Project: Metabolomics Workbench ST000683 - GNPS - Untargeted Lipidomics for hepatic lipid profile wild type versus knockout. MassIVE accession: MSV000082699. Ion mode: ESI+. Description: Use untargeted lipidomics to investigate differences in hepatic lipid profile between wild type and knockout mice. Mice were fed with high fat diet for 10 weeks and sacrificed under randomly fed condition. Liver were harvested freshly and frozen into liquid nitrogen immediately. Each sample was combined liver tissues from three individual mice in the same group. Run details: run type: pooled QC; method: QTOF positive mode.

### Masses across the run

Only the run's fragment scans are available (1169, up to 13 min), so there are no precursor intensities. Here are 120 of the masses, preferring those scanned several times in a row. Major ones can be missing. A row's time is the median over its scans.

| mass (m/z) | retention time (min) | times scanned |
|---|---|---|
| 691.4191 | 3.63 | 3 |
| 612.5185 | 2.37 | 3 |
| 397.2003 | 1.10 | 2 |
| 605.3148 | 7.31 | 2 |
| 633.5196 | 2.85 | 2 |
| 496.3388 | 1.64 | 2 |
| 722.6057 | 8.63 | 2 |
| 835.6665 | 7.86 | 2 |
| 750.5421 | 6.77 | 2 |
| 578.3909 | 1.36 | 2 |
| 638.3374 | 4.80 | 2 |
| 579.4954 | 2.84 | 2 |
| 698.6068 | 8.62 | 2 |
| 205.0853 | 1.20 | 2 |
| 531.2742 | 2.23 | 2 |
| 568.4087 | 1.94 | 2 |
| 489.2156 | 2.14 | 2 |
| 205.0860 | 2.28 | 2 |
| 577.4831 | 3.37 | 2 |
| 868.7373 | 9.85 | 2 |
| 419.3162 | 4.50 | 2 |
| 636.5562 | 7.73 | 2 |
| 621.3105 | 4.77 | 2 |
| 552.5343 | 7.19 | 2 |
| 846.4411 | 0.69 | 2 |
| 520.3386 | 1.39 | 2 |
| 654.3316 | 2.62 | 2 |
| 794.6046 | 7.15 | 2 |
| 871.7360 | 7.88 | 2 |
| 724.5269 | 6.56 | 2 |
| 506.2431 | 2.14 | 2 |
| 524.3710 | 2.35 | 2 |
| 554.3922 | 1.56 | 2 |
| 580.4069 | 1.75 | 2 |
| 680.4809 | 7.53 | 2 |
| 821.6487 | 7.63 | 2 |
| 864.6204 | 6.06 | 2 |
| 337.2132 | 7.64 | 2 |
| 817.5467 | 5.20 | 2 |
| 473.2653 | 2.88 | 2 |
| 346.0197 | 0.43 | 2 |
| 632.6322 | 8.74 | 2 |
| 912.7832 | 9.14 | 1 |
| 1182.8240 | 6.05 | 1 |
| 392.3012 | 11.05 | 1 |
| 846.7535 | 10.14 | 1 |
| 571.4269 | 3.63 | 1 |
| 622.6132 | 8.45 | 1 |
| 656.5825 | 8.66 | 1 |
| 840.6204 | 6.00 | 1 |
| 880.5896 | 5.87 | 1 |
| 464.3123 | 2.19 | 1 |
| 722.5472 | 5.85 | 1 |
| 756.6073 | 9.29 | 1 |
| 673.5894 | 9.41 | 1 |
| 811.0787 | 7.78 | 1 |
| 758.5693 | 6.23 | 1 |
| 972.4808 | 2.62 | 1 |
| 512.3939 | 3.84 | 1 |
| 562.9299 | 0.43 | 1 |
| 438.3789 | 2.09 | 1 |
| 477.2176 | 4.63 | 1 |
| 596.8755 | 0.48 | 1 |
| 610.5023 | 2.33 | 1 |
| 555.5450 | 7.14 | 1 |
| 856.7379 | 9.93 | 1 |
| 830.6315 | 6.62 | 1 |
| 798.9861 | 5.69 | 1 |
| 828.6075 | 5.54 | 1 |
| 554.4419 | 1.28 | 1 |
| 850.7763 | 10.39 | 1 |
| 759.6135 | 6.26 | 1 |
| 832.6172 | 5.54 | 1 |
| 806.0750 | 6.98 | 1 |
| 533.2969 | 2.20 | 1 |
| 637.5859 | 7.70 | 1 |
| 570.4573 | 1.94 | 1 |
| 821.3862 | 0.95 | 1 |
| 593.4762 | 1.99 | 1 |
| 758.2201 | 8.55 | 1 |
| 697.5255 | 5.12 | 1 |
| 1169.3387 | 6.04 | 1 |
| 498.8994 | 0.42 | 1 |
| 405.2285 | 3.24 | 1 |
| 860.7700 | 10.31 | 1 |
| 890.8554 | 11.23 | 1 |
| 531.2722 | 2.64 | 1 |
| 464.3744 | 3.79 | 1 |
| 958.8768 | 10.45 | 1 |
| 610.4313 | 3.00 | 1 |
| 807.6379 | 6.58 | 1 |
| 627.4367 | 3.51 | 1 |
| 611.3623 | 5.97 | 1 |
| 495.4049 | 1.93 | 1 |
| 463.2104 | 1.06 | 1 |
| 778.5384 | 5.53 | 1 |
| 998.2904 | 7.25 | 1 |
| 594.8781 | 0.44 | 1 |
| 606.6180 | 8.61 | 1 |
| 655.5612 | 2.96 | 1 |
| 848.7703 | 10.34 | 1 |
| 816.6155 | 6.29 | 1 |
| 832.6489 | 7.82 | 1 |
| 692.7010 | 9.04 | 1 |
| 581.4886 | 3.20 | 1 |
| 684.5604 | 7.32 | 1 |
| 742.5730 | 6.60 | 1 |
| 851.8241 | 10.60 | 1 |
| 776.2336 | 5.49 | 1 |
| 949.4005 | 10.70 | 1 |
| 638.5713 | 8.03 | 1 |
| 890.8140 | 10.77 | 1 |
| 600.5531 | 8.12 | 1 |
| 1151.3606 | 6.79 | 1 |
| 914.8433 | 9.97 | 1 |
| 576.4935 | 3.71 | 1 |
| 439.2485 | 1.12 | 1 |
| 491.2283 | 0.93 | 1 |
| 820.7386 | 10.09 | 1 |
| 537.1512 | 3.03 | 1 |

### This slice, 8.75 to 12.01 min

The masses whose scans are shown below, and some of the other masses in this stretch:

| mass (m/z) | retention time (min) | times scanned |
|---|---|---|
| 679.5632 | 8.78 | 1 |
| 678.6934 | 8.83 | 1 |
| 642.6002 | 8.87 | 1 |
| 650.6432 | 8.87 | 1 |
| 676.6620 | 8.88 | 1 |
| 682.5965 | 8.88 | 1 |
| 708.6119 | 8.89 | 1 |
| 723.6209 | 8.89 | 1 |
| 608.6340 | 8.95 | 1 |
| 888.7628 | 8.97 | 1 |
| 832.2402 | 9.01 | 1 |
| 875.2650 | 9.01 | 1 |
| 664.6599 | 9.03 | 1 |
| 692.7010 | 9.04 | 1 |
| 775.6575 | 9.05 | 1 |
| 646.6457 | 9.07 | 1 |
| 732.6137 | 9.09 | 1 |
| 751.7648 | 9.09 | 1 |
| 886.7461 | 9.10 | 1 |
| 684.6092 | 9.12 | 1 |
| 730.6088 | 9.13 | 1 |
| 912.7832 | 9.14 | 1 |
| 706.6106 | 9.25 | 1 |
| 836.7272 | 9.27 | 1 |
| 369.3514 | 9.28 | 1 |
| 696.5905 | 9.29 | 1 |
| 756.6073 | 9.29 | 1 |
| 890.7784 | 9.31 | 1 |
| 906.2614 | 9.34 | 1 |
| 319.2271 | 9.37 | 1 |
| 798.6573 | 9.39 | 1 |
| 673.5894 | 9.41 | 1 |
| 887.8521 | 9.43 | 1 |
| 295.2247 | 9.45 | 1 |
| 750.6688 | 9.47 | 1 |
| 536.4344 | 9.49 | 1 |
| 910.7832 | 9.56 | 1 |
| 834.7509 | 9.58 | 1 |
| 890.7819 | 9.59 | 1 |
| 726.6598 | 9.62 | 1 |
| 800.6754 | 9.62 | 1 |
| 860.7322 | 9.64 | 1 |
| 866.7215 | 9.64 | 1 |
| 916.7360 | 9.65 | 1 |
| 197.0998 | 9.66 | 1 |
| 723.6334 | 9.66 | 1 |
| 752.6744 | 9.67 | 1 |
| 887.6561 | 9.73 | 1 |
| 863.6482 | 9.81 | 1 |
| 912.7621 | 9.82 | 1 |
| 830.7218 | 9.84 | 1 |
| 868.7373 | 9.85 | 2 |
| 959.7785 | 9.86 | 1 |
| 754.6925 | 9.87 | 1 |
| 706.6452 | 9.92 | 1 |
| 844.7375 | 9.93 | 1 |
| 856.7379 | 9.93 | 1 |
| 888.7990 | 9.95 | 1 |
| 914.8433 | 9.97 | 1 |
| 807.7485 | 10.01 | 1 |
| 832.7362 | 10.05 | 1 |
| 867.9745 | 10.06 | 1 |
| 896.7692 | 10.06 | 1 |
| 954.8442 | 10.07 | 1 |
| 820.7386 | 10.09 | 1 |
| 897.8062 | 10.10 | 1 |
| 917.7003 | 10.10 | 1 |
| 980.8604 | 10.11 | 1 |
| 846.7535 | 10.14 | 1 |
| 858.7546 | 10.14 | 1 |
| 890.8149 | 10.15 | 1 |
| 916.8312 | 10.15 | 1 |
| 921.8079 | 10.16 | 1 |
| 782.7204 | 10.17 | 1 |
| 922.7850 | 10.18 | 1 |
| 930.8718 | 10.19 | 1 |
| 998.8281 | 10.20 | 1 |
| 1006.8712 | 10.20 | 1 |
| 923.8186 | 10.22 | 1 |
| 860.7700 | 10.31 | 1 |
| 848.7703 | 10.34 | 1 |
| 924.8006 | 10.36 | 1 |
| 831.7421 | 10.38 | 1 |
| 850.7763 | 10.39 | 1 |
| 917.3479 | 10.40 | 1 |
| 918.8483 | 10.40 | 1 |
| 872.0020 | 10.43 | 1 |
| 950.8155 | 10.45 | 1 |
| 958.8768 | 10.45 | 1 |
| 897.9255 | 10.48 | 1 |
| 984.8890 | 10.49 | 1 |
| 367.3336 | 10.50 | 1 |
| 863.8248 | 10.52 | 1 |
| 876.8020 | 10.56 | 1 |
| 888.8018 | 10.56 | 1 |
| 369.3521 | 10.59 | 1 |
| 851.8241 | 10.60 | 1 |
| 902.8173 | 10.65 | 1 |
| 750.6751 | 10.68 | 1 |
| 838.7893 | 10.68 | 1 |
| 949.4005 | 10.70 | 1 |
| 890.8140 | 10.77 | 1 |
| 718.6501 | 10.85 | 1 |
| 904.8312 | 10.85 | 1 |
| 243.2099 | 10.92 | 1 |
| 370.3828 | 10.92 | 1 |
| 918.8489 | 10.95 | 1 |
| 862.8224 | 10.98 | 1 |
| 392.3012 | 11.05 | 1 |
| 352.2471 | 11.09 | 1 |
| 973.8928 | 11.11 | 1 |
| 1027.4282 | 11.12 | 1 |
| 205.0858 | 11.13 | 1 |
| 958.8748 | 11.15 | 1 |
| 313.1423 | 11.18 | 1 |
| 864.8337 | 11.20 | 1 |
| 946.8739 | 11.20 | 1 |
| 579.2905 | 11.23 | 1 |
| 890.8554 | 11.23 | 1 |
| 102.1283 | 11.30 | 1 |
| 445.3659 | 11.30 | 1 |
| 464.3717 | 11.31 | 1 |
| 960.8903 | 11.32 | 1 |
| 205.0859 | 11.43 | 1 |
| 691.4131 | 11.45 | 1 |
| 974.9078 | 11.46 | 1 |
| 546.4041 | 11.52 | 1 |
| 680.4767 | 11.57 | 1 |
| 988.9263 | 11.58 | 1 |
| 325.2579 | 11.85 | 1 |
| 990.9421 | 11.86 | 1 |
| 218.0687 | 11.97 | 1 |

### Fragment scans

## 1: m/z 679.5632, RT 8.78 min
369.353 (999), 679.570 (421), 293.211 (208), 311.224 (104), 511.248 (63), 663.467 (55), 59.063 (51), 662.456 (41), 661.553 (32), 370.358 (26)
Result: Ion formula probably C45H75O4+. A better scan would help confirm this.
Fragment ions:
- 679.570 = C45H75O4+ precursor
- 369.353 = C27H45+
- 293.211 = C18H29O3+

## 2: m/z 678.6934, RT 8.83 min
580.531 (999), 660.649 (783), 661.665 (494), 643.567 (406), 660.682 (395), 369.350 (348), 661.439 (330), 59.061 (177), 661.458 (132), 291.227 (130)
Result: Mass differences fit H2O to 660.682. By mass alone: 59.061 C2H7N2+.

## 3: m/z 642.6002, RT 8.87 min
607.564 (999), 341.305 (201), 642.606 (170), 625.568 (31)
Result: Ion formula probably C39H80NO5+.
Fragment ions:
- 642.606 = C39H80NO5+ precursor
- 607.564 = C39H75O4+
- 341.305 = C21H41O3+

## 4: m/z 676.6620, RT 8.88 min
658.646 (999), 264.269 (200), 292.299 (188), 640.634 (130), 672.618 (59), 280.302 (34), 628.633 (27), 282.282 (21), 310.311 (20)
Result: Tentatively the lipid Cer 44:2;O2 (C44H85NO3, [M+H]+).
Fragment ions:
- 658.646 = C44H84NO2+
- 292.299 = C20H38N+
- 264.269 = C18H34N+

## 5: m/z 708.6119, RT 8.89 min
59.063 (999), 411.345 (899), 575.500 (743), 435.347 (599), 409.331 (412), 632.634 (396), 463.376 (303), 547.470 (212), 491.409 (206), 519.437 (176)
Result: Composition C43H82NO6+; not identified further. Class: Glycerolipids.
Fragment ions:
- 547.470 = C35H63O4+
- 491.409 = C31H55O4+
- 463.376 = C29H51O4+
- 435.347 = C27H47O4+
- 411.345 = C25H47O4+
- 409.331 = C25H45O4+

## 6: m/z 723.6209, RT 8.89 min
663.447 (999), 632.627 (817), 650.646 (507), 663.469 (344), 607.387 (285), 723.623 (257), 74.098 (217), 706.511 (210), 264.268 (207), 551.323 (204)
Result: Ion formula probably C43H83N2O6+. Another ion of the same compound would help confirm this.

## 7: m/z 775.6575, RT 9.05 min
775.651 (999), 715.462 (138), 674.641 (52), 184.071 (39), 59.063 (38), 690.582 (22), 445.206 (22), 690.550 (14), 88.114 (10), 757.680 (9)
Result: Ion formula probably C47H87N2O6+. Another ion of the same compound would help confirm this.

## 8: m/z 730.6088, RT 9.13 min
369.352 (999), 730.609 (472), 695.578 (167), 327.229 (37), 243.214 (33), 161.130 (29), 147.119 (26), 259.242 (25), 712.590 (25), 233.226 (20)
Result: Probably CE 22:6;O, C49H76O3, as [M+NH4]+.
Fragment ions:
- 730.609 = C49H80NO3+ precursor
- 695.578 = C49H75O2+
- 369.352 = C27H45+

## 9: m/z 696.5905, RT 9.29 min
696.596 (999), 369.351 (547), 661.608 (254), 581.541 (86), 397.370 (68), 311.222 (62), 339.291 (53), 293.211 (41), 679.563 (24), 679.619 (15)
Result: Ion C45H78NO4+, likely [M+NH4]+ of C45H74O4; structure open. Class: Steroids and steroid derivatives.
Fragment ions:
- 696.596 = C45H78NO4+ precursor
- 679.563 = C45H75O4+
- 397.370 = C28H47N+•
- 369.351 = C27H45+
- 339.291 = C21H39O3+
- 311.222 = C18H31O4+
- 293.211 = C18H29O3+

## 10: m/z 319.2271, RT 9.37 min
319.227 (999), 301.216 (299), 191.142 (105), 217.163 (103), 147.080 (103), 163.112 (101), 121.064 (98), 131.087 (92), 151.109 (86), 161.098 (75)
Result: Composition C20H31O3+; not identified further.

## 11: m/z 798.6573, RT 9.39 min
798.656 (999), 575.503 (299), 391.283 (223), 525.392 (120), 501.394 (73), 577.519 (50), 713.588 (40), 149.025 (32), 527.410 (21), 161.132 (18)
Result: Ion formula probably C50H88NO6+. A better scan would help confirm this.
Fragment ions:
- 798.656 = C50H88NO6+ precursor
- 713.588 = C49H77O3+
- 577.519 = C37H69O4+
- 575.503 = C37H67O4+
- 527.410 = C34H55O4+
- 525.392 = C34H53O4+
- 501.394 = C32H53O4+
- 391.283 = C24H39O4+
- 161.132 = C12H17+

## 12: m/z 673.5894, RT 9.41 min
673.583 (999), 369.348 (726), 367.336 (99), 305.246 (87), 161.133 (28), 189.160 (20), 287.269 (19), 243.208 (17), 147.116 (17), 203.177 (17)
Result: Candidate ion formulas, none certain: C42H77N2O4+ 0.17.

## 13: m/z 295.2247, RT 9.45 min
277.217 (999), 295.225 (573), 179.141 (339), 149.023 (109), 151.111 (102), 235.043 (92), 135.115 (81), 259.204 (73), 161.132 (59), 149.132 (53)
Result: Composition C18H31O3+; not identified further. A better scan would help confirm this.
Fragment ions:
- 295.225 = C18H31O3+ precursor
- 277.217 = C18H29O2+
- 161.132 = C12H17+
- 151.111 = C10H15O+
- 149.132 = C11H17+

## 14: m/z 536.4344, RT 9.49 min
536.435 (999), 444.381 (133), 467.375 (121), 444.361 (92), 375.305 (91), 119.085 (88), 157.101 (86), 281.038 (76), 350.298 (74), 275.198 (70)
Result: By mass alone: 157.101 C12H13+.

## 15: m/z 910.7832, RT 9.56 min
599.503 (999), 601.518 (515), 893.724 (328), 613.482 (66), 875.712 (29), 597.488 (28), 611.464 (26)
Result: Ion C58H104NO6+, likely [M+NH4]+ of C58H100O6; structure open.
Fragment ions:
- 613.482 = C39H65O5+
- 601.518 = C39H69O4+
- 599.503 = C39H67O4+

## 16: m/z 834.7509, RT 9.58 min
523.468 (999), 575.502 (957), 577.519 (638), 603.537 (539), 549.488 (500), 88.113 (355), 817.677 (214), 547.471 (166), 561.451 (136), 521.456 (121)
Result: Ion formula probably C52H100NO6+.
Fragment ions:
- 603.537 = C39H71O4+
- 577.519 = C37H69O4+
- 575.502 = C37H67O4+
- 549.488 = C35H65O4+
- 547.471 = C35H63O4+
- 521.456 = C33H61O4+

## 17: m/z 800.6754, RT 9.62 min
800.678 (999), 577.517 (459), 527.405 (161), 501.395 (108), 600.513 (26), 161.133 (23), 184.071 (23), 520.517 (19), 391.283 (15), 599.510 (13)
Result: Ion formula probably C50H90NO6+.
Fragment ions:
- 800.678 = C50H90NO6+ precursor
- 577.517 = C37H69O4+
- 501.395 = C32H53O4+
- 161.133 = C12H17+

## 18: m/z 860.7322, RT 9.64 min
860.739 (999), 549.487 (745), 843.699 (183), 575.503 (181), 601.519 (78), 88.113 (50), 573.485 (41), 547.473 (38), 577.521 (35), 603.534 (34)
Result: Ion formula probably C53H98NO7+.
Fragment ions:
- 860.739 = C53H98NO7+ precursor
- 603.534 = C39H71O4+
- 601.519 = C39H69O4+
- 577.521 = C37H69O4+
- 575.503 = C37H67O4+
- 573.485 = C37H65O4+
- 549.487 = C35H65O4+
- 547.473 = C35H63O4+

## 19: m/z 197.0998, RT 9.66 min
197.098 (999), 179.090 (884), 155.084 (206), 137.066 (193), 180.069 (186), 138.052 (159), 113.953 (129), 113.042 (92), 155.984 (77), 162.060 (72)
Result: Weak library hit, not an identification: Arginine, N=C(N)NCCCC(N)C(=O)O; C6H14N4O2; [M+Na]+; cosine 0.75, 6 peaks. Candidate ion formulas, none certain: C11H17OS+ 0.13. Mass differences fit H2O to 179.090.

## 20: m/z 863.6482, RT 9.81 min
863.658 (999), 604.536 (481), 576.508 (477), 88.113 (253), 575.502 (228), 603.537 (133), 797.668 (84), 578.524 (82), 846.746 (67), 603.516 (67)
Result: Ion formula probably C53H92KO6+.
Fragment ions:
- 863.658 = C53H92KO6+ precursor
- 797.668 = C51H89O6+
- 604.536 = C41H73K+•
- 603.537 = C39H71O4+
- 603.516 = C42H67O2+
- 576.508 = C37H68O4+•
- 575.502 = C37H67O4+

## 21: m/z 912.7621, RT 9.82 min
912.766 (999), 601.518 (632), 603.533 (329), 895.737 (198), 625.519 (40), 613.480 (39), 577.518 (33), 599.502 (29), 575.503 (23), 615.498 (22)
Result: Ion formula probably C57H102NO7+.
Fragment ions:
- 912.766 = C57H102NO7+ precursor
- 895.737 = C57H99O7+
- 625.519 = C41H69O4+
- 613.480 = C39H65O5+
- 603.533 = C39H71O4+
- 601.518 = C39H69O4+
- 599.502 = C39H67O4+
- 577.518 = C37H69O4+

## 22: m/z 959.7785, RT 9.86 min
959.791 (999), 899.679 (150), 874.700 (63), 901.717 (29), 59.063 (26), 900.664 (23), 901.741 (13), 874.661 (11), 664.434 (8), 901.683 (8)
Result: Composition C61H103N2O6+; not identified further. Another ion of the same compound would help confirm this.

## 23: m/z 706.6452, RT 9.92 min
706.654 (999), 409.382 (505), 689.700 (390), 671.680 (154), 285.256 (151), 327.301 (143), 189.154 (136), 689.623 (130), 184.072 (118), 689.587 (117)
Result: No annotation.

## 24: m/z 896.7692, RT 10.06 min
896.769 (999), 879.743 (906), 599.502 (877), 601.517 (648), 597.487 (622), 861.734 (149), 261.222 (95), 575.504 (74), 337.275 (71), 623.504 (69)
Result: Level 3: TG 54:6 | C57H98O6 | [M+NH4]+.
Fragment ions:
- 896.769 = C57H102NO6+ precursor
- 879.743 = C57H99O6+
- 861.734 = C57H97O5+
- 623.504 = C41H67O4+
- 601.517 = C39H69O4+
- 599.502 = C39H67O4+
- 597.487 = C39H65O4+
- 575.504 = C37H67O4+
- 337.275 = C21H37O3+
- 261.222 = C18H29O+

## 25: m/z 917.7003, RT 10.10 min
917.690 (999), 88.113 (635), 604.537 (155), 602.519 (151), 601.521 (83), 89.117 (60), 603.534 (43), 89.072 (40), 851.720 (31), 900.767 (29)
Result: Appears at about the same time as scan 24, and the two masses fit one molecule, C57H98O6, as [M+NH4]+ there and [M+K]+ here. The ion is then C57H98KO6+.

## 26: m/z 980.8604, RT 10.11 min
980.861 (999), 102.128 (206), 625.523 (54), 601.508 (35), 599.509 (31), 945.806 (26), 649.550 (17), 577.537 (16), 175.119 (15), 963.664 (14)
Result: Ion formula probably C63H114NO6+.
Fragment ions:
- 980.861 = C63H114NO6+ precursor
- 601.508 = C38H67NO4+•
- 577.537 = C41H69O+

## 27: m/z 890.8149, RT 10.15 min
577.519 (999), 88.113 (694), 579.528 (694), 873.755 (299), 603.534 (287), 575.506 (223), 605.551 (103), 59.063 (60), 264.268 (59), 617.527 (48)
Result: Composition C56H108NO6+; not identified further.

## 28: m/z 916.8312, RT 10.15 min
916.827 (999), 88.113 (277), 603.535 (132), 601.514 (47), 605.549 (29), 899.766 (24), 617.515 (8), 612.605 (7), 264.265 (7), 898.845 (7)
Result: Composition C58H110NO6+; not identified further. A better scan would help confirm this.

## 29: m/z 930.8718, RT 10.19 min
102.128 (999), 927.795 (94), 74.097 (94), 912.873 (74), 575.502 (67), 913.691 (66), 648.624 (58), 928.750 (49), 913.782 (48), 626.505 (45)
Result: By mass alone: 102.128 C6H16N+, 74.097 C4H12N+.

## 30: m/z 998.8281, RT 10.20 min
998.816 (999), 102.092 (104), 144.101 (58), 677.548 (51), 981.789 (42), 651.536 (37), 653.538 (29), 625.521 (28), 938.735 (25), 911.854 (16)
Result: By mass alone: 102.092 C5H12NO+.

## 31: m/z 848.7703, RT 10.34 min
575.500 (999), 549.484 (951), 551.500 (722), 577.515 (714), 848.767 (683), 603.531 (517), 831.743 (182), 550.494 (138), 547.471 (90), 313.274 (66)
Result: Lipid: TG 50:2 (C53H98O6, [M+NH4]+).
Fragment ions:
- 848.767 = C53H102NO6+ precursor
- 831.743 = C53H99O6+
- 603.531 = C39H71O4+
- 575.500 = C37H67O4+
- 551.500 = C35H67O4+
- 547.471 = C35H63O4+
- 313.274 = C19H37O3+

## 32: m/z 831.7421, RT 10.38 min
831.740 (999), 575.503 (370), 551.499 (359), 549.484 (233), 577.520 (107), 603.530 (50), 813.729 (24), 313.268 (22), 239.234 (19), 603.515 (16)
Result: Comes out with scan 31, and together they fit one molecule, C53H98O6, as [M+NH4]+ there and [M+H]+ here. So this ion is probably C53H99O6+.

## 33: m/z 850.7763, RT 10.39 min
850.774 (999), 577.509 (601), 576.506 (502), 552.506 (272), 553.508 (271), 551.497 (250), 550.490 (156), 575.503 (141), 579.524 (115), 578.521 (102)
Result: Composition C53H102NO6+; not identified further. What was isolated is the M+2 isotope of that ion.

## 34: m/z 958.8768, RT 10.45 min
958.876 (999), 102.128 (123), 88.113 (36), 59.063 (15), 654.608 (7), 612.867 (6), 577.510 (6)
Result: Ion formula probably C61H116NO6+.

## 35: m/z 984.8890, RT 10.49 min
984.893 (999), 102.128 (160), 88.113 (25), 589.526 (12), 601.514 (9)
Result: Ion formula probably C63H118NO6+.

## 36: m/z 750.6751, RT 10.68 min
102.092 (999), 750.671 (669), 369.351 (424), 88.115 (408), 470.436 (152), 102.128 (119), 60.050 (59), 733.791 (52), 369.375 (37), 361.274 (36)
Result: By mass alone: 102.128 C6H16N+, 102.092 C5H12NO+.

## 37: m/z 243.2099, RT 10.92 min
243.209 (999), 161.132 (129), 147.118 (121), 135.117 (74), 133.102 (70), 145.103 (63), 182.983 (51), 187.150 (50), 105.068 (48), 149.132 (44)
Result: By mass alone: 161.132 C12H17+, 149.132 C11H17+, 135.117 C10H15+, 133.102 C10H13+.

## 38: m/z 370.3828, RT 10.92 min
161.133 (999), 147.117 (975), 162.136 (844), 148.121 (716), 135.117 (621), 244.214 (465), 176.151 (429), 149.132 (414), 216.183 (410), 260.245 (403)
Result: By mass alone: 161.133 C12H17+, 149.132 C11H17+, 147.117 C11H15+, 135.117 C10H15+.

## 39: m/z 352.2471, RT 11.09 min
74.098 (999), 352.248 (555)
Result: Composition C20H34NO4+; not identified further. A better scan would help confirm this.

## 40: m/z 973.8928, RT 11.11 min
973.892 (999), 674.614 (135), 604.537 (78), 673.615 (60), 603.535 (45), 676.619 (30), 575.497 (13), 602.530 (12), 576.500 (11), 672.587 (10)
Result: Ion formula probably C62H118NO6+. What was isolated is the M+1 isotope of that ion.

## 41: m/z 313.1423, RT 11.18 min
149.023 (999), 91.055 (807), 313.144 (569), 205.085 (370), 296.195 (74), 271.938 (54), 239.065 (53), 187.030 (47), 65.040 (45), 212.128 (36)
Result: Ion formula probably C19H21O4+. The call may need more than this one scan.
Possible structures for C19H20O4 [M+H]+ (probability):
- Benzyl butyl phthalate, CCCCOC(=O)c1ccccc1C(=O)OCc1ccccc1, p=0.40
- something else, p=0.60
Fragment ions:
- 313.144 = C19H21O4+ precursor
- 205.085 = C12H13O3+
- 149.023 = C8H5O3+
- 91.055 = C7H7+

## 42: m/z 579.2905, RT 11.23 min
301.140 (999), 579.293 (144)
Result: Ion formula probably C32H44NaO8+. A better scan would help confirm this.
Fragment ions:
- 579.293 = C32H44NaO8+ precursor
- 301.140 = C16H22NaO4+

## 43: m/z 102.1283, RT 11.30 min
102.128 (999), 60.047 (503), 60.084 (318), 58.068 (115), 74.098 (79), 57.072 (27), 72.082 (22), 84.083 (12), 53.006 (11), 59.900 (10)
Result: Ion formula probably C6H16N+.

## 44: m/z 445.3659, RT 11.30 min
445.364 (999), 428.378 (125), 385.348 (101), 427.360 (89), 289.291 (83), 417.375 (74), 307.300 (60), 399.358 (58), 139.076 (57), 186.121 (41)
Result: By mass alone: 139.076 C8H11O2+.

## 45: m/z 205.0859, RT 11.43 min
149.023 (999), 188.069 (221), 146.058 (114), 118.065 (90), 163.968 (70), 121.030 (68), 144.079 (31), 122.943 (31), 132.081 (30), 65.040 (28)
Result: [M+H-H2O]+ of C12H14O4; best candidate, uncertain: Monobutyl phthalate, CCCCOC(=O)c1ccccc1C(=O)O. Class: Benzene and substituted derivatives. A better scan would help confirm this.
Possible structures for C12H14O4 [M+H-H2O]+ (probability):
- Monobutyl phthalate, CCCCOC(=O)c1ccccc1C(=O)O, p=0.65
- something else, p=0.35
Fragment ions:
- 149.023 = C8H5O3+

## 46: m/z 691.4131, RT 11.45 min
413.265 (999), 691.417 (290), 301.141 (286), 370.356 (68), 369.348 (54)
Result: Ion formula probably C40H60NaO8+.
Fragment ions:
- 691.417 = C40H60NaO8+ precursor
- 413.265 = C24H38NaO4+
- 301.141 = C16H22NaO4+

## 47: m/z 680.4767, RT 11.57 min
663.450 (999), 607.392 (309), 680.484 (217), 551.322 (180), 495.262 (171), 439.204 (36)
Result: Likely Tris(2,4-di-tert-butylphenyl)phosphate, CC(C)(C)c1ccc(OP(=O)(Oc2ccc(C(C)(C)C)cc2C(C)(C)C)Oc2ccc(C(C)(C)C)cc2C(C)(C)C)c(C(C)(C)C)c1 or a close isomer (C42H63O4P, [M+NH4]+). Class: Organic phosphoric acids and derivatives.
Possible structures for C42H63O4P [M+NH4]+ (probability):
- Tris(2,4-di-tert-butylphenyl)phosphate, CC(C)(C)c1ccc(OP(=O)(Oc2ccc(C(C)(C)C)cc2C(C)(C)C)Oc2ccc(C(C)(C)C)cc2C(C)(C)C)c(C(C)(C)C)c1, p=0.36
- tris(3,5-ditert-butylphenyl) phosphate, CC(C)(C)c1cc(OP(=O)(Oc2cc(C(C)(C)C)cc(C(C)(C)C)c2)Oc2cc(C(C)(C)C)cc(C(C)(C)C)c2)cc(C(C)(C)C)c1, p=0.04
- something else, p=0.60
Fragment ions:
- 680.484 = C42H67NO4P+ precursor
- 663.450 = C42H64O4P+
- 607.392 = C38H56O4P+

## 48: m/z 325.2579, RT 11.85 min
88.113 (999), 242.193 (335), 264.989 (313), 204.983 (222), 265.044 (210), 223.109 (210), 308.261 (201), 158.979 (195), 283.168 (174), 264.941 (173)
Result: By mass alone: 88.113 C5H14N+.

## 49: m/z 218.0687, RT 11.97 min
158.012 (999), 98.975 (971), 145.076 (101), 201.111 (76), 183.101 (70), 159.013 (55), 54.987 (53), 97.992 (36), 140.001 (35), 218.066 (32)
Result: Reads as calcium adduct ion (CaC7H16NO4+).

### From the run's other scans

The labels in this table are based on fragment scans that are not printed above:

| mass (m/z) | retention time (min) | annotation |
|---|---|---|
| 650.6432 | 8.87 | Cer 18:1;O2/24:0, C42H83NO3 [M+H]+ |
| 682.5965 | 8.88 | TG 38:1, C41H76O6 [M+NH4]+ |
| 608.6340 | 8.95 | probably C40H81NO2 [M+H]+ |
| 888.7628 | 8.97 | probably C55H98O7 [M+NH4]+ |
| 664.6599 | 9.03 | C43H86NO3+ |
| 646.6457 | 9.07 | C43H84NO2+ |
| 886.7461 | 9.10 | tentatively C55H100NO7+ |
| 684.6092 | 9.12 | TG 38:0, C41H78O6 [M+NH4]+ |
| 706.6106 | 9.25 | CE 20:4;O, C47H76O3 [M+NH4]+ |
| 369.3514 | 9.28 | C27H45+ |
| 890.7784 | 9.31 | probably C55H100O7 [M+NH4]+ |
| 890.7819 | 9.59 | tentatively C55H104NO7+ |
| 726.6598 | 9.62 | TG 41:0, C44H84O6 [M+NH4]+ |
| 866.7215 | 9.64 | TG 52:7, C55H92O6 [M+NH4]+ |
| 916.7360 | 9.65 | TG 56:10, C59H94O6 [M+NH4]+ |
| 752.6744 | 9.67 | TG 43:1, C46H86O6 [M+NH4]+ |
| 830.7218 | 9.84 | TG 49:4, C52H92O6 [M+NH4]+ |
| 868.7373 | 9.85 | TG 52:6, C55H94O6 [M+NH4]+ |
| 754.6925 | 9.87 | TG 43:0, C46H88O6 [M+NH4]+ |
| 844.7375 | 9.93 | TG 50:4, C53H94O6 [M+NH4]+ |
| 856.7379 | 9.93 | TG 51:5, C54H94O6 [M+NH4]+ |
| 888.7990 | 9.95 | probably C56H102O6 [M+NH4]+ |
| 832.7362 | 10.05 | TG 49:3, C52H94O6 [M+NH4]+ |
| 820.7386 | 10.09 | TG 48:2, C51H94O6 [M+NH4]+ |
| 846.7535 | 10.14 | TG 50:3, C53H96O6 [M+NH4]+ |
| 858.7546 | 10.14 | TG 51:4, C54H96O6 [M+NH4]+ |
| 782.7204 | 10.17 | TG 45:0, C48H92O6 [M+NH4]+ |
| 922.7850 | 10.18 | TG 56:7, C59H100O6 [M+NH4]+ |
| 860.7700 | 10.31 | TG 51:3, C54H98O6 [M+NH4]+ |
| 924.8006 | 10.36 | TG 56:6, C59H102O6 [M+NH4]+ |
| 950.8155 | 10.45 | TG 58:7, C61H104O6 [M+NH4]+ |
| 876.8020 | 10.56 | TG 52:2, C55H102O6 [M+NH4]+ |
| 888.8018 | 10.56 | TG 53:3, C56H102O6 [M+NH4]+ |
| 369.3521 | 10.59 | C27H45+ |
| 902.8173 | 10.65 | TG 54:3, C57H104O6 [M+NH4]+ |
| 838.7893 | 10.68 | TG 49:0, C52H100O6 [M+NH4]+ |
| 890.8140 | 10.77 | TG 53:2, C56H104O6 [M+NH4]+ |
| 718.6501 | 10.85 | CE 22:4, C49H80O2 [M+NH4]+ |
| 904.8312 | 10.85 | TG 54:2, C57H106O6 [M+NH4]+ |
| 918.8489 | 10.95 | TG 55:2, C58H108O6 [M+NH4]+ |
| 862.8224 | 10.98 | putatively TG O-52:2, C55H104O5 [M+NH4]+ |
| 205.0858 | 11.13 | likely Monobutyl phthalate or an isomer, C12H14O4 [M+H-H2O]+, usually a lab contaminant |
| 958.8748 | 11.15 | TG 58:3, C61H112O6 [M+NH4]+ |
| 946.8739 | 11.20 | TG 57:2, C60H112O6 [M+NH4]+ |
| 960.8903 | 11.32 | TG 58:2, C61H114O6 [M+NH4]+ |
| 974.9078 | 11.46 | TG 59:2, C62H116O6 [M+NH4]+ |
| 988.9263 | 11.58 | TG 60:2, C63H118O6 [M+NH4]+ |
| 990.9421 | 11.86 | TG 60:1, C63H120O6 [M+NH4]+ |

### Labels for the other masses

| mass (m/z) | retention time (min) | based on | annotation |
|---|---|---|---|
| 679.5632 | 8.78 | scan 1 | tentatively C45H75O4+ |
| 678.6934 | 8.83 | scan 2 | unassigned |
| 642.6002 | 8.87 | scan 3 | tentatively C39H80NO5+ |
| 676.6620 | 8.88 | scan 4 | tentatively Cer 44:2;O2, C44H85NO3 [M+H]+ |
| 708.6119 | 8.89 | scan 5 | C43H82NO6+ |
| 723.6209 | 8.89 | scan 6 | tentatively C43H83N2O6+ |
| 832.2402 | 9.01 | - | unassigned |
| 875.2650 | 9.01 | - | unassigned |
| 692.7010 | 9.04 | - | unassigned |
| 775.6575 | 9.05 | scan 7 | tentatively C47H87N2O6+ |
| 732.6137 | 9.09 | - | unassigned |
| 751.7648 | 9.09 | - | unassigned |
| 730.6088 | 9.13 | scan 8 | likely CE 22:6;O, C49H76O3 [M+NH4]+ |
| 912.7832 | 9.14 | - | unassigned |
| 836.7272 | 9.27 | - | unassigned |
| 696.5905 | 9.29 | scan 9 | probably C45H74O4 [M+NH4]+ |
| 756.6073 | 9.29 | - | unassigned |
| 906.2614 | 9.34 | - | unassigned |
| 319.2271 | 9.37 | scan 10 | probably C20H31O3+ |
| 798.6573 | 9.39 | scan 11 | tentatively C50H88NO6+ |
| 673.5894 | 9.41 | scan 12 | unassigned |
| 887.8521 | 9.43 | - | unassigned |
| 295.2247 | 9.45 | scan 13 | probably C18H31O3+ |
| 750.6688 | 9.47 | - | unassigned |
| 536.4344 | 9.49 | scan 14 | unassigned |
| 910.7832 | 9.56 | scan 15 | probably C58H100O6 [M+NH4]+ |
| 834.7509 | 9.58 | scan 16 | tentatively C52H100NO6+ |
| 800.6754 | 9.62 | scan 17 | tentatively C50H90NO6+ |
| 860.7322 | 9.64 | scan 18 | tentatively C53H98NO7+ |
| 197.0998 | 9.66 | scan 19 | unassigned |
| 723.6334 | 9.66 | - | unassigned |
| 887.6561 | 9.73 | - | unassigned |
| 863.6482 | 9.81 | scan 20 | tentatively C53H92KO6+ |
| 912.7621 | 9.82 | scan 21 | tentatively C57H102NO7+ |
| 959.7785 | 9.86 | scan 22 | probably C61H103N2O6+ |
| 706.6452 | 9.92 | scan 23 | unassigned |
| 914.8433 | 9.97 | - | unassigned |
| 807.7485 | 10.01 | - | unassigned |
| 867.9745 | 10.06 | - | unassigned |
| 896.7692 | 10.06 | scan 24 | TG 54:6, C57H98O6 [M+NH4]+ |
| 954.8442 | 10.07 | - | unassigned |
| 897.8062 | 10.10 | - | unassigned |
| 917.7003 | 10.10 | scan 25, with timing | probably [M+K]+ of the molecule that gives 896.7692 (TG 54:6) |
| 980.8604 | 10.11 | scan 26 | tentatively C63H114NO6+ |
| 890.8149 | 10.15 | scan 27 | probably C56H108NO6+ |
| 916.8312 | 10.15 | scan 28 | probably C58H110NO6+ |
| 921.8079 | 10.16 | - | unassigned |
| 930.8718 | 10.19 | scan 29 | unassigned |
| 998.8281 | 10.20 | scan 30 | unassigned |
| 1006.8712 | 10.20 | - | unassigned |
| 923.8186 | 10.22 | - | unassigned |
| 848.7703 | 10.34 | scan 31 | TG 50:2, C53H98O6 [M+NH4]+ |
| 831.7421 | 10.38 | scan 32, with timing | probably [M+H]+ of the molecule that gives 848.7703 (TG 50:2) |
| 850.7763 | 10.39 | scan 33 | perhaps an isotope peak of C53H102NO6+ |
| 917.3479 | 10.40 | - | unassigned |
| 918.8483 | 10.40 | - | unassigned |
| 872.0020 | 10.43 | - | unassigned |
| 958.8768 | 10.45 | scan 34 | tentatively C61H116NO6+ |
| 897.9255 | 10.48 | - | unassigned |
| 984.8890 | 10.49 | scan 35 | tentatively C63H118NO6+ |
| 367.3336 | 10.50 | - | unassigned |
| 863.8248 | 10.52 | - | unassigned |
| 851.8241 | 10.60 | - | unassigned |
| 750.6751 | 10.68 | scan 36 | unassigned |
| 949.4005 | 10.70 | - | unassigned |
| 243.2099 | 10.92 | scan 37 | unassigned |
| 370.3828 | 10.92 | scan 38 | unassigned |
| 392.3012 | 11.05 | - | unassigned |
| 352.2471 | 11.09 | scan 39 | probably C20H34NO4+ |
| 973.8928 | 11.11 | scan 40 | perhaps an isotope peak of C62H118NO6+ |
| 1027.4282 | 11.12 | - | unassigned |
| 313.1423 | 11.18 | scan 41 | tentatively C19H21O4+ |
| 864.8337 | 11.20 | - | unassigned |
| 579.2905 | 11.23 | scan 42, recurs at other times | tentatively C32H44NaO8+ (perhaps background, or a peak's tail) |
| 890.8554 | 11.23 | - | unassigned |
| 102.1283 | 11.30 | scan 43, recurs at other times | tentatively C6H16N+ (perhaps background, or a peak's tail) |
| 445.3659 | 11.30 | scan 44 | unassigned |
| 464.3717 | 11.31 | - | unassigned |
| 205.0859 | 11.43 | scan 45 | tentatively Monobutyl phthalate, C12H14O4 [M+H-H2O]+, usually a lab contaminant |
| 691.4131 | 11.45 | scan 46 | tentatively C40H60NaO8+ |
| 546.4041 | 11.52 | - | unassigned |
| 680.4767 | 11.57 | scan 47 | likely Tris(2,4-di-tert-butylphenyl)phosphate or an isomer, C42H63O4P [M+NH4]+, usually a lab contaminant |
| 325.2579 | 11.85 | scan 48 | unassigned |
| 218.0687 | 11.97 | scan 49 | probably a calcium adduct ion |

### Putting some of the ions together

- At 10.06 min, 2 masses probably come from one molecule, TG 54:6 (C57H98O6): 896.7692 [M+NH4]+ and 917.7003 [M+K]+.
- At 10.34 min, 2 masses probably come from one molecule, TG 50:2 (C53H98O6): 848.7703 [M+NH4]+ and 831.7421 [M+H]+.